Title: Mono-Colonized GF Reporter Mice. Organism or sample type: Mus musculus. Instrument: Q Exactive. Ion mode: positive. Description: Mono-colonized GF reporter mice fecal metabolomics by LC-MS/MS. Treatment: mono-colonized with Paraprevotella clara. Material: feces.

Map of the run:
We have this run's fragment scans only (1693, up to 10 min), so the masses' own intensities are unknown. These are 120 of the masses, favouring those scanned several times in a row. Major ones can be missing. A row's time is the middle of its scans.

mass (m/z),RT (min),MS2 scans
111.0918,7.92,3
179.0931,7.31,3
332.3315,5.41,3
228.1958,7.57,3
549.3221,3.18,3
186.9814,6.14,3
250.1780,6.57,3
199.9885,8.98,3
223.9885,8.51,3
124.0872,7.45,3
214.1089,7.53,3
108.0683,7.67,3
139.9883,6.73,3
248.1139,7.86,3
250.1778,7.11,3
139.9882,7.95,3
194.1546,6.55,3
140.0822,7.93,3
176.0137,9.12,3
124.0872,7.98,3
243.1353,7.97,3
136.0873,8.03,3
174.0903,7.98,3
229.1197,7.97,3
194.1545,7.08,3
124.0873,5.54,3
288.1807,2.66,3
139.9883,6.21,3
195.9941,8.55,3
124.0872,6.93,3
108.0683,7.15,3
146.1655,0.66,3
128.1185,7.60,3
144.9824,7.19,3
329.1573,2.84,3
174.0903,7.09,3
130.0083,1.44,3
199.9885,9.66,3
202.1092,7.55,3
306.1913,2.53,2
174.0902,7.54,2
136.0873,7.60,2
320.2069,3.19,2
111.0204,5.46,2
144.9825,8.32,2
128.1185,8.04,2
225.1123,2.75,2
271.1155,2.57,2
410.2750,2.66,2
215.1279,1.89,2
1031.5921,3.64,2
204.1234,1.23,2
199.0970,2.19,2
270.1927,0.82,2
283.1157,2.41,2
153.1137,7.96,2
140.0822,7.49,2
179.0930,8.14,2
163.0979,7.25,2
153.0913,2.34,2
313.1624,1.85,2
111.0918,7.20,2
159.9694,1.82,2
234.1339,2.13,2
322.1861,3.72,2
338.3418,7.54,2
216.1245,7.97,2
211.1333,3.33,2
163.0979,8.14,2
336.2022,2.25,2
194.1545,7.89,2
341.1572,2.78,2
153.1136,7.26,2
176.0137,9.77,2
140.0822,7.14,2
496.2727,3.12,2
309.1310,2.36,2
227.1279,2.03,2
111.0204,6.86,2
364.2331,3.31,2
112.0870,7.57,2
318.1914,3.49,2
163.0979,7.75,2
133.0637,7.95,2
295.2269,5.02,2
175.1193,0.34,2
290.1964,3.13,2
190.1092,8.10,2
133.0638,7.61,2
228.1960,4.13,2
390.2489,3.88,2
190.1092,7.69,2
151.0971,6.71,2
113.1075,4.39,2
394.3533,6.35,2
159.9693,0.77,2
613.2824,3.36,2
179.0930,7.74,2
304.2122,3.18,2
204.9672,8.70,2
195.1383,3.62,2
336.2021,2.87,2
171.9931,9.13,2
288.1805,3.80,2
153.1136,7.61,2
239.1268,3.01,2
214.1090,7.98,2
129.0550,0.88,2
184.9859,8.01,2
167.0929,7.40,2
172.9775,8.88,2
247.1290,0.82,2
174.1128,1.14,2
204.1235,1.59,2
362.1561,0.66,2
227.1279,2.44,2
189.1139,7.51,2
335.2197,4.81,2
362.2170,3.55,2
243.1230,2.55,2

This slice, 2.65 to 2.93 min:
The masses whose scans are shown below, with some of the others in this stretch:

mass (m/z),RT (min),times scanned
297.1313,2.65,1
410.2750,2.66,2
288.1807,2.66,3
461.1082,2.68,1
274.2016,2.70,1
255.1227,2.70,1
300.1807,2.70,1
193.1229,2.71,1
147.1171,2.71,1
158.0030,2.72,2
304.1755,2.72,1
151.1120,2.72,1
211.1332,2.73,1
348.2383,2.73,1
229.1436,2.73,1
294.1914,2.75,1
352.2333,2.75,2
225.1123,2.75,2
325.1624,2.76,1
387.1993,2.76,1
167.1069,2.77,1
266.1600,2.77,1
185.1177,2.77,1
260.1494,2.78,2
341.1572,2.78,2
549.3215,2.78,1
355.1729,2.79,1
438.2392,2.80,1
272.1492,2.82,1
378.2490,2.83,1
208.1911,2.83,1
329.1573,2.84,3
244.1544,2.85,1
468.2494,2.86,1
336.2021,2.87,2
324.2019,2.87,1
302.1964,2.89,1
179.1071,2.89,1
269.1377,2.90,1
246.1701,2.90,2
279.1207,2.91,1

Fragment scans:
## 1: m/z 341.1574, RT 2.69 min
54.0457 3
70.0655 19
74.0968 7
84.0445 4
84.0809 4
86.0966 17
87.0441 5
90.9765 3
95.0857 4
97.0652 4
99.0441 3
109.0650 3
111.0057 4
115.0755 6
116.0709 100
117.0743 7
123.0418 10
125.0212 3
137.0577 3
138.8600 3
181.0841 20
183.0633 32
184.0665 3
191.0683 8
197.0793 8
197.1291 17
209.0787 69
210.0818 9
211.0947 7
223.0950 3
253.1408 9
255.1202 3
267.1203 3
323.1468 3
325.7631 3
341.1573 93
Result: By mass alone: 116.0709 C5H10NO2+, 115.0755 C6H11O2+, 86.0966 C5H12N+, 74.0968 C4H12N+, 70.0655 C4H8N+.

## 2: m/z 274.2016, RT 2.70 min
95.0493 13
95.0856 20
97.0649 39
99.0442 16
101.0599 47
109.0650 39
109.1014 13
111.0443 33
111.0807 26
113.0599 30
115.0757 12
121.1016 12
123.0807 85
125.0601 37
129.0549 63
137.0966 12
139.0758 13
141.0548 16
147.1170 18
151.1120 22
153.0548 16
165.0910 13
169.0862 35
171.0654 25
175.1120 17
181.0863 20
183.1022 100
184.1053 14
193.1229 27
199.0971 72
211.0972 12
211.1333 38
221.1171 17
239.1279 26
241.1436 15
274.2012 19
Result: Ion formula probably C14H28NO4+.
Fragment ions:
m/z 95.0493 C6H7O+
m/z 95.0856 C7H11+
m/z 97.0649 C6H9O+
m/z 99.0442 C5H7O2+
m/z 101.0599 C5H9O2+
m/z 109.0650 C7H9O+
m/z 109.1014 C8H13+
m/z 111.0443 C6H7O2+
m/z 111.0807 C7H11O+
m/z 113.0599 C6H9O2+
m/z 115.0757 C6H11O2+
m/z 121.1016 C9H13+
m/z 123.0807 C8H11O+
m/z 125.0601 C7H9O2+
m/z 129.0549 C6H9O3+
m/z 137.0966 C9H13O+
m/z 139.0758 C8H11O2+
m/z 141.0548 C7H9O3+
m/z 147.1170 C11H15+
m/z 175.1120 C12H15O+
m/z 193.1229 C12H17O2+
m/z 211.1333 C12H19O3+
m/z 274.2012 precursor

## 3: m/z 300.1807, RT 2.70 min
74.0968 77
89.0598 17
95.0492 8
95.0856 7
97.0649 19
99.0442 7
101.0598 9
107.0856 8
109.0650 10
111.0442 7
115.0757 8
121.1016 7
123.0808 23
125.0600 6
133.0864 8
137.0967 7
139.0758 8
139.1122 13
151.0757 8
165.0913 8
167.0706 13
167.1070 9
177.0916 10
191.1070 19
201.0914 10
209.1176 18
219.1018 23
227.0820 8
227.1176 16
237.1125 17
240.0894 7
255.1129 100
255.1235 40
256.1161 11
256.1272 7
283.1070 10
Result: The ion is C15H26NO5+.
Fragment ions:
m/z 89.0598 C4H9O2+
m/z 95.0492 C6H7O+
m/z 95.0856 C7H11+
m/z 97.0649 C6H9O+
m/z 99.0442 C5H7O2+
m/z 101.0598 C5H9O2+
m/z 107.0856 C8H11+
m/z 109.0650 C7H9O+
m/z 111.0442 C6H7O2+
m/z 115.0757 C6H11O2+
m/z 121.1016 C9H13+
m/z 123.0808 C8H11O+
m/z 125.0600 C7H9O2+
m/z 133.0864 C6H13O3+
m/z 137.0967 C9H13O+
m/z 139.0758 C8H11O2+
m/z 139.1122 C9H15O+
m/z 151.0757 C9H11O2+
m/z 165.0913 C10H13O2+
m/z 167.0706 C9H11O3+
m/z 167.1070 C10H15O2+
m/z 191.1070 C12H15O2+
m/z 201.0914 C13H13O2+
m/z 209.1176 C12H17O3+ loss of C3H9NO2
m/z 219.1018 C13H15O3+
m/z 237.1125 C13H17O4+
m/z 255.1235 C13H19O5+ loss of C2H7N

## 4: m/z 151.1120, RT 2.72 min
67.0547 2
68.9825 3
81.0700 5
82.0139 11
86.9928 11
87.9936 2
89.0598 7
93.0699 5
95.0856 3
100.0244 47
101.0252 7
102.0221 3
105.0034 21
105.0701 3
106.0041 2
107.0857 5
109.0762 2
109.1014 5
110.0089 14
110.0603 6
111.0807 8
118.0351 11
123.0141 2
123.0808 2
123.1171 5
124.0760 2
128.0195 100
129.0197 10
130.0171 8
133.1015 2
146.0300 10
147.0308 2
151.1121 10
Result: The ion is C10H15O+. Much of the strong signal is not assigned to this ion.

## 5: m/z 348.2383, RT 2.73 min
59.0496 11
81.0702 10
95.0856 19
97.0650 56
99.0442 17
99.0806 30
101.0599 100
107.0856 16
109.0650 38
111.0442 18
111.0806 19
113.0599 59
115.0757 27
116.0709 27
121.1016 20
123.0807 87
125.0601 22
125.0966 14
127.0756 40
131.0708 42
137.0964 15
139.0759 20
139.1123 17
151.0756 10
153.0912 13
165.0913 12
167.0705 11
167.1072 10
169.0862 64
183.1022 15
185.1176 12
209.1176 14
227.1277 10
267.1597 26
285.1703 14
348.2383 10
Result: Ion formula probably C17H34NO6+.
Fragment ions:
m/z 59.0496 C3H7O+
m/z 81.0702 C6H9+
m/z 95.0856 C7H11+
m/z 97.0650 C6H9O+
m/z 99.0442 C5H7O2+
m/z 99.0806 C6H11O+
m/z 101.0599 C5H9O2+
m/z 107.0856 C8H11+
m/z 109.0650 C7H9O+
m/z 111.0442 C6H7O2+
m/z 111.0806 C7H11O+
m/z 113.0599 C6H9O2+
m/z 115.0757 C6H11O2+
m/z 121.1016 C9H13+
m/z 123.0807 C8H11O+
m/z 125.0601 C7H9O2+
m/z 125.0966 C8H13O+
m/z 127.0756 C7H11O2+
m/z 131.0708 C6H11O3+
m/z 137.0964 C9H13O+
m/z 139.0759 C8H11O2+
m/z 139.1123 C9H15O+
m/z 151.0756 C9H11O2+
m/z 153.0912 C9H13O2+
m/z 165.0913 C10H13O2+
m/z 167.0705 C9H11O3+
m/z 167.1072 C10H15O2+
m/z 169.0862 C9H13O3+
m/z 183.1022 C10H15O3+
m/z 185.1176 C10H17O3+
m/z 267.1597 C15H23O4+
m/z 285.1703 C15H25O5+
m/z 348.2383 precursor

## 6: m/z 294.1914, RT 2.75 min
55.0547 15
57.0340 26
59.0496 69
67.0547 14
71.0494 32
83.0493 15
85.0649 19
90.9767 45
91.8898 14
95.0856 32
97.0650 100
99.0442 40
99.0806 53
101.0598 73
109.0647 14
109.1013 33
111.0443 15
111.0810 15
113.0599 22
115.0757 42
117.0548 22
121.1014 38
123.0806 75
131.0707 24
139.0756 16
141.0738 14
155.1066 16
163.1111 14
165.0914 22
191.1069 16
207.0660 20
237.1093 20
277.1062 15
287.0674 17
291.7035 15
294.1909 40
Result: Ion C13H28NO6+, likely [M+NH4]+ of C13H24O6; structure open.
Fragment ions:
m/z 55.0547 C4H7+
m/z 57.0340 C3H5O+
m/z 59.0496 C3H7O+
m/z 67.0547 C5H7+
m/z 71.0494 C4H7O+
m/z 83.0493 C5H7O+
m/z 85.0649 C5H9O+
m/z 95.0856 C7H11+
m/z 97.0650 C6H9O+
m/z 99.0442 C5H7O2+
m/z 99.0806 C6H11O+
m/z 101.0598 C5H9O2+
m/z 109.0647 C7H9O+
m/z 109.1013 C8H13+
m/z 111.0443 C6H7O2+
m/z 111.0810 C7H11O+
m/z 113.0599 C6H9O2+
m/z 115.0757 C6H11O2+
m/z 117.0548 C5H9O3+
m/z 121.1014 C9H13+
m/z 123.0806 C8H11O+
m/z 131.0707 C6H11O3+
m/z 139.0756 C8H11O2+
m/z 155.1066 C9H15O2+
m/z 163.1111 C11H15O+
m/z 165.0914 C10H13O2+
m/z 191.1069 C12H15O2+
m/z 294.1909 precursor

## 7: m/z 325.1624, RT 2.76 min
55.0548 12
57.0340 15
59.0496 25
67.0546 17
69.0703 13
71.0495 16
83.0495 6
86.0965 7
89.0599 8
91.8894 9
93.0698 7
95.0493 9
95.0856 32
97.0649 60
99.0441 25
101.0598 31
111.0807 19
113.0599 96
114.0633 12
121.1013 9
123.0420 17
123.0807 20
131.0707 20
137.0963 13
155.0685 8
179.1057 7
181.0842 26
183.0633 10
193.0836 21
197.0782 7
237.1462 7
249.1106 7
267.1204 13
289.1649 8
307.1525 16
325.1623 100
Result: Ion formula probably C15H26NaO6+. A better scan would help confirm this.
Fragment ions:
m/z 55.0548 C4H7+
m/z 57.0340 C3H5O+
m/z 59.0496 C3H7O+
m/z 67.0546 C5H7+
m/z 69.0703 C5H9+
m/z 71.0495 C4H7O+
m/z 83.0495 C5H7O+
m/z 89.0599 C4H9O2+
m/z 93.0698 C7H9+
m/z 95.0493 C6H7O+
m/z 95.0856 C7H11+
m/z 97.0649 C6H9O+
m/z 99.0441 C5H7O2+
m/z 101.0598 C5H9O2+
m/z 111.0807 C7H11O+
m/z 113.0599 C6H9O2+
m/z 121.1013 C9H13+
m/z 123.0420 C5H8NaO2+
m/z 123.0807 C8H11O+
m/z 131.0707 C6H11O3+
m/z 137.0963 C9H13O+
m/z 155.0685 C6H12NaO3+
m/z 181.0842 C8H14NaO3+
m/z 183.0633 C7H12NaO4+
m/z 193.0836 C9H14NaO3+
m/z 197.0782 C8H14NaO4+
m/z 237.1462 C12H22NaO3+ loss of C3H4O3
m/z 249.1106 C12H18NaO4+ loss of C3H8O2
m/z 267.1204 C12H20NaO5+ loss of C3H6O
m/z 289.1649 C14H25O6+ loss of CHNa
m/z 307.1525 C15H24NaO5+ loss of H2O
m/z 325.1623 precursor

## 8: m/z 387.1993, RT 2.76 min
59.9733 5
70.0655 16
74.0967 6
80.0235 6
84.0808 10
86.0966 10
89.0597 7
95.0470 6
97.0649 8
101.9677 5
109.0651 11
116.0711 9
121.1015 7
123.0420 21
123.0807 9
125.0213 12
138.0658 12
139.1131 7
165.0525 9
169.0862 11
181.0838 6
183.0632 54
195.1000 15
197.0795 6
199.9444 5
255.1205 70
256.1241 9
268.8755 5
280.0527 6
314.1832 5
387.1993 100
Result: By mass alone: 138.0658 C6H8N3O+, 123.0807 C8H11O+, 121.1015 C9H13+, 116.0711 C5H10NO2+, 109.0651 C7H9O+, 97.0649 C6H9O+, 89.0597 C4H9O2+, 86.0966 C5H12N+, 84.0808 C5H10N+, 74.0967 C4H12N+, 70.0655 C4H8N+.

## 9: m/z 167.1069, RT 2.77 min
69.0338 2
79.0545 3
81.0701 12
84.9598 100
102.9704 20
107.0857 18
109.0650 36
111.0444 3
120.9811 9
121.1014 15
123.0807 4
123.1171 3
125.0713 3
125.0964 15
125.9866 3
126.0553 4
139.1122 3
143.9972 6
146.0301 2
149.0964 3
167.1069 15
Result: Ion C10H15O2+, likely [M+H]+ of C10H14O2; structure open.

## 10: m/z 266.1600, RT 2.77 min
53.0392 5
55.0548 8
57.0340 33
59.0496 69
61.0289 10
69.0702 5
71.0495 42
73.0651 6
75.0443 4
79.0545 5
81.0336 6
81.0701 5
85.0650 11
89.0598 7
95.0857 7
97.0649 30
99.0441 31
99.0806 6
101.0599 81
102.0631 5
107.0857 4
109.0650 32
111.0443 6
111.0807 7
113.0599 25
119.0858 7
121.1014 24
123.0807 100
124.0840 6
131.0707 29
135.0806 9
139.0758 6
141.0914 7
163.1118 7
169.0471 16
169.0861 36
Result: Ion C11H24NO6+, likely [M+NH4]+ of C11H20O6; structure open.
Fragment ions:
m/z 53.0392 C4H5+
m/z 55.0548 C4H7+
m/z 57.0340 C3H5O+
m/z 59.0496 C3H7O+
m/z 61.0289 C2H5O2+
m/z 69.0702 C5H9+
m/z 71.0495 C4H7O+
m/z 73.0651 C4H9O+
m/z 75.0443 C3H7O2+
m/z 79.0545 C6H7+
m/z 81.0336 C5H5O+
m/z 81.0701 C6H9+
m/z 85.0650 C5H9O+
m/z 89.0598 C4H9O2+
m/z 95.0857 C7H11+
m/z 97.0649 C6H9O+
m/z 99.0441 C5H7O2+
m/z 99.0806 C6H11O+
m/z 101.0599 C5H9O2+
m/z 107.0857 C8H11+
m/z 109.0650 C7H9O+
m/z 111.0443 C6H7O2+
m/z 111.0807 C7H11O+
m/z 113.0599 C6H9O2+
m/z 119.0858 C9H11+
m/z 121.1014 C9H13+
m/z 123.0807 C8H11O+
m/z 131.0707 C6H11O3+
m/z 135.0806 C9H11O+
m/z 139.0758 C8H11O2+
m/z 141.0914 C8H13O2+
m/z 169.0861 C9H13O3+

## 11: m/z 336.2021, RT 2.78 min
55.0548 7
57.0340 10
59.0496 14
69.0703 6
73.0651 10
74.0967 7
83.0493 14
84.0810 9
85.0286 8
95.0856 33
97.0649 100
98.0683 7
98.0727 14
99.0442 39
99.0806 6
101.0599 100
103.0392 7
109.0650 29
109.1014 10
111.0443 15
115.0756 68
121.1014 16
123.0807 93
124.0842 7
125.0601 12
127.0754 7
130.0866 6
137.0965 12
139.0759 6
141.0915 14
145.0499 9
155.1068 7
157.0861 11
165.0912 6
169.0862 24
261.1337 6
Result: Ion C15H30NO7+, likely [M+NH4]+ of C15H26O7; structure open.
Fragment ions:
m/z 55.0548 C4H7+
m/z 57.0340 C3H5O+
m/z 59.0496 C3H7O+
m/z 69.0703 C5H9+
m/z 73.0651 C4H9O+
m/z 83.0493 C5H7O+
m/z 85.0286 C4H5O2+
m/z 95.0856 C7H11+
m/z 97.0649 C6H9O+
m/z 99.0442 C5H7O2+
m/z 99.0806 C6H11O+
m/z 101.0599 C5H9O2+
m/z 103.0392 C4H7O3+
m/z 109.0650 C7H9O+
m/z 109.1014 C8H13+
m/z 111.0443 C6H7O2+
m/z 115.0756 C6H11O2+
m/z 121.1014 C9H13+
m/z 123.0807 C8H11O+
m/z 125.0601 C7H9O2+
m/z 127.0754 C7H11O2+
m/z 137.0965 C9H13O+
m/z 139.0759 C8H11O2+
m/z 141.0915 C8H13O2+
m/z 145.0499 C6H9O4+
m/z 155.1068 C9H15O2+
m/z 157.0861 C8H13O3+
m/z 165.0912 C10H13O2+
m/z 169.0862 C9H13O3+
m/z 261.1337 C12H21O6+ loss of C3H9NO

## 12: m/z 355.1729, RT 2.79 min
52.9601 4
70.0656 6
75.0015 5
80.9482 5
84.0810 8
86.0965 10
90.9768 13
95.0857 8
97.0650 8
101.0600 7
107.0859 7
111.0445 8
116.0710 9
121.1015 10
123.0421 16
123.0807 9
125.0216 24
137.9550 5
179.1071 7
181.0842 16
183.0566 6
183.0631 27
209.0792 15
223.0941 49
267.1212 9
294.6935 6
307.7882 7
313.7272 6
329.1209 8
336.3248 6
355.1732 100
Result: By mass alone: 123.0807 C8H11O+, 121.1015 C9H13+, 116.0710 C5H10NO2+, 111.0445 C6H7O2+, 107.0859 C8H11+, 101.0600 C5H9O2+, 97.0650 C6H9O+, 95.0857 C7H11+, 86.0965 C5H12N+, 84.0810 C5H10N+, 70.0656 C4H8N+.

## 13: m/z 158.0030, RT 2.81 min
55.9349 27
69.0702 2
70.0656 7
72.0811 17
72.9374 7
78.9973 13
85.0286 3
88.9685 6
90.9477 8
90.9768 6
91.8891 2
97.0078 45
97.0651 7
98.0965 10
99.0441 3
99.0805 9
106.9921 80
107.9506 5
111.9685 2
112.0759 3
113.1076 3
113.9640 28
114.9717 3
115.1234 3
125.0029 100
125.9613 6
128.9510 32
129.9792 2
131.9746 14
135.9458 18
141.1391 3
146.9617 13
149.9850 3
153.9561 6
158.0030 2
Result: No confident match or formula.

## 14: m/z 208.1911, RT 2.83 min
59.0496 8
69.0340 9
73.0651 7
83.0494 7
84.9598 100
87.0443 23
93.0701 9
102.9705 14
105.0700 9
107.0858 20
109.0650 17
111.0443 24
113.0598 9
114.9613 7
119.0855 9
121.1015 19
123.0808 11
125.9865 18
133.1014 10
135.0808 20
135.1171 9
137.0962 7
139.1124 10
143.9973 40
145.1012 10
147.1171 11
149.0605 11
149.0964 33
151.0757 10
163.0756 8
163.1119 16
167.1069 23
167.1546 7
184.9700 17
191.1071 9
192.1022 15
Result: Ion formula probably C10H26NO3+. A better scan would help confirm this. Much of the strong signal is not assigned to this ion.

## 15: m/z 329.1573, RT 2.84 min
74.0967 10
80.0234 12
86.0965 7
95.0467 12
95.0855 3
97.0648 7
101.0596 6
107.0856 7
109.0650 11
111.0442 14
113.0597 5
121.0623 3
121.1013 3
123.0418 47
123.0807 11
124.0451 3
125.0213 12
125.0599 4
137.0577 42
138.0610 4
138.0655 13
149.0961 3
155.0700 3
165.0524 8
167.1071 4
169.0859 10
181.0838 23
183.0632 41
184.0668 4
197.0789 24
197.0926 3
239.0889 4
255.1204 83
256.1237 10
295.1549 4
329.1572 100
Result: Ion C14H26NaO7+, likely [M+Na]+ of C14H26O7; structure open.
Fragment ions:
m/z 95.0467 C4H8NaO+
m/z 95.0855 C7H11+
m/z 97.0648 C6H9O+
m/z 101.0596 C5H9O2+
m/z 107.0856 C8H11+
m/z 109.0650 C7H9O+
m/z 111.0442 C6H7O2+
m/z 113.0597 C6H9O2+
m/z 121.1013 C9H13+
m/z 123.0418 C5H8NaO2+
m/z 123.0807 C8H11O+
m/z 125.0213 C4H6NaO3+
m/z 125.0599 C7H9O2+
m/z 137.0577 C6H10NaO2+
m/z 149.0961 C10H13O+
m/z 165.0524 C7H10NaO3+
m/z 167.1071 C10H15O2+
m/z 169.0859 C9H13O3+
m/z 181.0838 C8H14NaO3+
m/z 183.0632 C7H12NaO4+
m/z 197.0789 C8H14NaO4+
m/z 239.0889 C10H16NaO5+ loss of C4H10O2
m/z 255.1204 C11H20NaO5+ loss of C3H6O2
m/z 329.1572 precursor

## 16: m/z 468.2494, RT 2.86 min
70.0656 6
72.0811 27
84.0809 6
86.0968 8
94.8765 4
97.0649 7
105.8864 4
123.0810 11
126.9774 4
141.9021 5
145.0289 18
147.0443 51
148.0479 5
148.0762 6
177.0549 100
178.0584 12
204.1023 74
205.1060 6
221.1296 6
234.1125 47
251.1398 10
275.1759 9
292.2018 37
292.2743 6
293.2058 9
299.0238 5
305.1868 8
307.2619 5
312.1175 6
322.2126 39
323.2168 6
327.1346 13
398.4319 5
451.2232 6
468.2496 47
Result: Ion C26H34N3O5+, likely [M+H]+ of C26H33N3O5; structure open.
Fragment ions:
m/z 70.0656 C4H8N+
m/z 72.0811 C4H10N+
m/z 84.0809 C5H10N+
m/z 86.0968 C5H12N+
m/z 97.0649 C6H9O+
m/z 123.0810 C8H11O+
m/z 145.0289 C9H5O2+
m/z 147.0443 C9H7O2+
m/z 148.0762 C9H10NO+
m/z 177.0549 C10H9O3+
m/z 204.1023 C12H14NO2+
m/z 221.1296 C12H17N2O2+
m/z 234.1125 C13H16NO3+
m/z 251.1398 C13H19N2O3+
m/z 275.1759 C16H23N2O2+
m/z 292.2018 C16H26N3O2+
m/z 305.1868 C17H25N2O3+
m/z 322.2126 C17H28N3O3+
m/z 327.1346 C18H19N2O4+
m/z 451.2232 C26H31N2O5+ loss of NH3
m/z 468.2496 precursor
Candidates for C26H33N3O5 [M+H]+, with the chance of each:
COc1cc(C=CC(=O)NCCCN(CCCCN)C(=O)C=Cc2ccc(O)cc2)ccc1O (22%)
COc1cc(C=CC(=O)N(CCCCN)CCCNC(=O)C=Cc2ccc(O)cc2)ccc1O (21%)
COc1cc(C=CC(=O)N(CCCN)CCCCNC(=O)C=Cc2ccc(O)cc2)ccc1O (5%)
COc1cc(C=CC(=O)NCCCCNCCCNC(=O)C=Cc2ccc(O)cc2)ccc1O (3%)
not listed (49%)

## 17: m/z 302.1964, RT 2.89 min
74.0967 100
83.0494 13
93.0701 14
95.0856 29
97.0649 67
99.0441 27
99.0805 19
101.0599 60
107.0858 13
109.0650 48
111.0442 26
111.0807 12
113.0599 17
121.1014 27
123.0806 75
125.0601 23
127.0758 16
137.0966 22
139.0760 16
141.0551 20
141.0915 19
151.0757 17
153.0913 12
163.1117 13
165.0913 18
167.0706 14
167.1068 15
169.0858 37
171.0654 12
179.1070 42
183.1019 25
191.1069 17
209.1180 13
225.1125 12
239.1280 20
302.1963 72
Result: The ion is C15H28NO5+. A better scan would help confirm this.
Fragment ions:
m/z 83.0494 C5H7O+
m/z 93.0701 C7H9+
m/z 95.0856 C7H11+
m/z 97.0649 C6H9O+
m/z 99.0441 C5H7O2+
m/z 99.0805 C6H11O+
m/z 101.0599 C5H9O2+
m/z 107.0858 C8H11+
m/z 109.0650 C7H9O+
m/z 111.0442 C6H7O2+
m/z 111.0807 C7H11O+
m/z 113.0599 C6H9O2+
m/z 121.1014 C9H13+
m/z 123.0806 C8H11O+
m/z 125.0601 C7H9O2+
m/z 127.0758 C7H11O2+
m/z 137.0966 C9H13O+
m/z 139.0760 C8H11O2+
m/z 141.0551 C7H9O3+
m/z 141.0915 C8H13O2+
m/z 151.0757 C9H11O2+
m/z 153.0913 C9H13O2+
m/z 163.1117 C11H15O+
m/z 165.0913 C10H13O2+
m/z 167.1068 C10H15O2+
m/z 169.0858 C9H13O3+
m/z 171.0654 C8H11O4+
m/z 183.1019 C10H15O3+
m/z 191.1069 C12H15O2+
m/z 209.1180 C12H17O3+
m/z 225.1125 C12H17O4+
m/z 239.1280 C13H19O4+
m/z 302.1963 precursor

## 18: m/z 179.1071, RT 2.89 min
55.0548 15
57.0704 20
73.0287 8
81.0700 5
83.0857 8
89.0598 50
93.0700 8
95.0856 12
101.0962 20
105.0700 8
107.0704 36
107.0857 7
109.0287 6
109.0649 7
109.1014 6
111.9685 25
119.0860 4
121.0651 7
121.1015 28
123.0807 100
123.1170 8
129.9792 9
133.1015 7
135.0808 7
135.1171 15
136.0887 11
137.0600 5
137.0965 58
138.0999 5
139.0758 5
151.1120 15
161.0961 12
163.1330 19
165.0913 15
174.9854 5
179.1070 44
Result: Ion C11H15O2+, likely [M+H]+ of C11H14O2; structure open.
Fragment ions:
m/z 55.0548 C4H7+
m/z 57.0704 C4H9+
m/z 73.0287 C3H5O2+
m/z 81.0700 C6H9+ loss of C5H6O2
m/z 83.0857 C6H11+ loss of C5H4O2
m/z 93.0700 C7H9+ loss of C4H6O2
m/z 95.0856 C7H11+ loss of C4H4O2
m/z 105.0700 C8H9+ loss of C3H6O2
m/z 107.0857 C8H11+ loss of C3H4O2
m/z 109.0287 C6H5O2+ loss of C5H10
m/z 109.0649 C7H9O+ loss of C4H6O
m/z 109.1014 C8H13+ loss of C3H2O2
m/z 119.0860 C9H11+ loss of C2H4O2
m/z 121.0651 C8H9O+ loss of C3H6O
m/z 121.1015 C9H13+ loss of C2H2O2
m/z 123.0807 C8H11O+ loss of C3H4O
m/z 123.1170 C9H15+ loss of C2O2
m/z 133.1015 C10H13+ loss of CH2O2
m/z 135.0808 C9H11O+ loss of C2H4O
m/z 135.1171 C10H15+ loss of CO2
m/z 136.0887 C9H12O+•
m/z 137.0600 C8H9O2+ loss of C3H6
m/z 137.0965 C9H13O+ loss of C2H2O
m/z 139.0758 C8H11O2+ loss of C3H4
m/z 151.1120 C10H15O+ loss of CO
m/z 161.0961 C11H13O+ loss of H2O
m/z 165.0913 C10H13O2+ loss of CH2
m/z 179.1070 precursor

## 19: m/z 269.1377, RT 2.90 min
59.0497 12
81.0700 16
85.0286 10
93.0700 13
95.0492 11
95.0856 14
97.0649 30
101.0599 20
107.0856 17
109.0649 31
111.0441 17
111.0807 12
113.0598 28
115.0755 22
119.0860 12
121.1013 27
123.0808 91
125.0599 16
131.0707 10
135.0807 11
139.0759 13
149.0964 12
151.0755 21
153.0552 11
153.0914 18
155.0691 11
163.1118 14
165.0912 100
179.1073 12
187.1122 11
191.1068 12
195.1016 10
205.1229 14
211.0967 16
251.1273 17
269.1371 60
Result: Losses from the precursor: H2O to 251.1273, CH2O2 + H2O to 205.1229, C6H10O4 to 123.0808, C6H10O5 to 107.0856. Ranked ion formulas (unconfirmed): C14H21O5+, score 0.86. Under C14H21O5+: peaks explained: 251.1273 C14H19O4+, 211.0967 C11H15O4+, 205.1229 C13H17O2+, 195.1016 C11H15O3+, 191.1068 C12H15O2+, 187.1122 C13H15O+, 179.1073 C11H15O2+, 165.0912 C10H13O2+, 163.1118 C11H15O+, 153.0914 C9H13O2+, 153.0552 C8H9O3+, 151.0755 C9H11O2+, 149.0964 C10H13O+, 139.0759 C8H11O2+, 135.0807 C9H11O+, 131.0707 C6H11O3+, 125.0599 C7H9O2+, 123.0808 C8H11O+, 121.1013 C9H13+, 119.0860 C9H11+, 115.0755 C6H11O2+, 113.0598 C6H9O2+, 111.0807 C7H11O+, 111.0441 C6H7O2+, 109.0649 C7H9O+, 107.0856 C8H11+, 101.0599 C5H9O2+, 97.0649 C6H9O+, 95.0856 C7H11+, 95.0492 C6H7O+, 93.0700 C7H9+, 85.0286 C4H5O2+, 81.0700 C6H9+, 59.0497 C3H7O+. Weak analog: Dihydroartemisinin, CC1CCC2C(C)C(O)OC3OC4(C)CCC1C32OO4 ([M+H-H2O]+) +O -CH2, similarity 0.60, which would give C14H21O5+.

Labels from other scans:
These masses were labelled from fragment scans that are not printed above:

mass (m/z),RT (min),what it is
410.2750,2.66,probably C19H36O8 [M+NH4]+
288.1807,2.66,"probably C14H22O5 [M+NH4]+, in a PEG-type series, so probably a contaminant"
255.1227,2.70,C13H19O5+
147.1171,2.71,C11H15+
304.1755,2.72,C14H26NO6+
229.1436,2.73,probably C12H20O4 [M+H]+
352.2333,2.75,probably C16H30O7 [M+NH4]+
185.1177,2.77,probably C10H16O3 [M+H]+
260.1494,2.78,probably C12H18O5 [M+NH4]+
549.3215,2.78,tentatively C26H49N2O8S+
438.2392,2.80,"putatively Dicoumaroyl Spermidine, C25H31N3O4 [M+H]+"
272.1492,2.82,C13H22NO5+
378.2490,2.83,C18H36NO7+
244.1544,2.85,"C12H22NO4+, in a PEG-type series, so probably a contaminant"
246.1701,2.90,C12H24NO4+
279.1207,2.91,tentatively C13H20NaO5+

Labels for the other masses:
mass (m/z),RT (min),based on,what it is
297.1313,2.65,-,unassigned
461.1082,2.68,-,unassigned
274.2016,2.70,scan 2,tentatively C14H28NO4+
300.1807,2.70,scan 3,C15H26NO5+
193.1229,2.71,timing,probably [M+H-2H2O]+ of the molecule that gives 229.1436 (C12H20O4)
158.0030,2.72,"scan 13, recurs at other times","unassigned (perhaps background, or a peak's tail)"
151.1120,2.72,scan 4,probably C10H15O+ (the spectrum may be mixed)
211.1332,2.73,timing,probably [M+H-H2O]+ of the molecule that gives 229.1436 (C12H20O4)
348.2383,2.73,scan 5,tentatively C17H34NO6+
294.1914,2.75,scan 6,probably C13H24O6 [M+NH4]+
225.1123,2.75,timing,probably [M+H-H2O]+ of the molecule that gives 260.1494 (C12H18O5)
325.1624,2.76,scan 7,tentatively C15H26NaO6+
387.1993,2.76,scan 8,unassigned
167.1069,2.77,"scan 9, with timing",probably [M+H-H2O]+ of the molecule that gives 185.1177 (C10H16O3)
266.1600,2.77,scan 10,probably C11H20O6 [M+NH4]+
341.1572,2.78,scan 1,unassigned
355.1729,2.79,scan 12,unassigned
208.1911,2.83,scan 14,tentatively C10H26NO3+ (the spectrum may be mixed)
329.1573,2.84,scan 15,probably C14H26O7 [M+Na]+
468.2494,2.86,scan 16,probably C26H33N3O5 [M+H]+
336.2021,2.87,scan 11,probably C15H26O7 [M+NH4]+
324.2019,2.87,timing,probably [M+NH4]+ of the molecule that gives 329.1573 (C14H26O7)
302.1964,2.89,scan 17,probably C15H28NO5+
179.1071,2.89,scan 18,probably C11H14O2 [M+H]+
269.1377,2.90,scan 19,unassigned

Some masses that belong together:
- At 2.73 min, 3 masses probably come from one molecule, C12H20O4: 229.1436 [M+H]+, 211.1332 [M+H-H2O]+ and 193.1229 [M+H-2H2O]+.
- At 2.77 min, 2 masses probably come from one molecule, C10H16O3: 185.1177 [M+H]+ and 167.1069 [M+H-H2O]+.
- At 2.78 min, 2 masses probably come from one molecule, C12H18O5: 260.1494 [M+NH4]+ and 225.1123 [M+H-H2O]+.
- At 2.84 min, 2 masses probably come from one molecule, C14H26O7: 329.1573 [M+Na]+ and 324.2019 [M+NH4]+.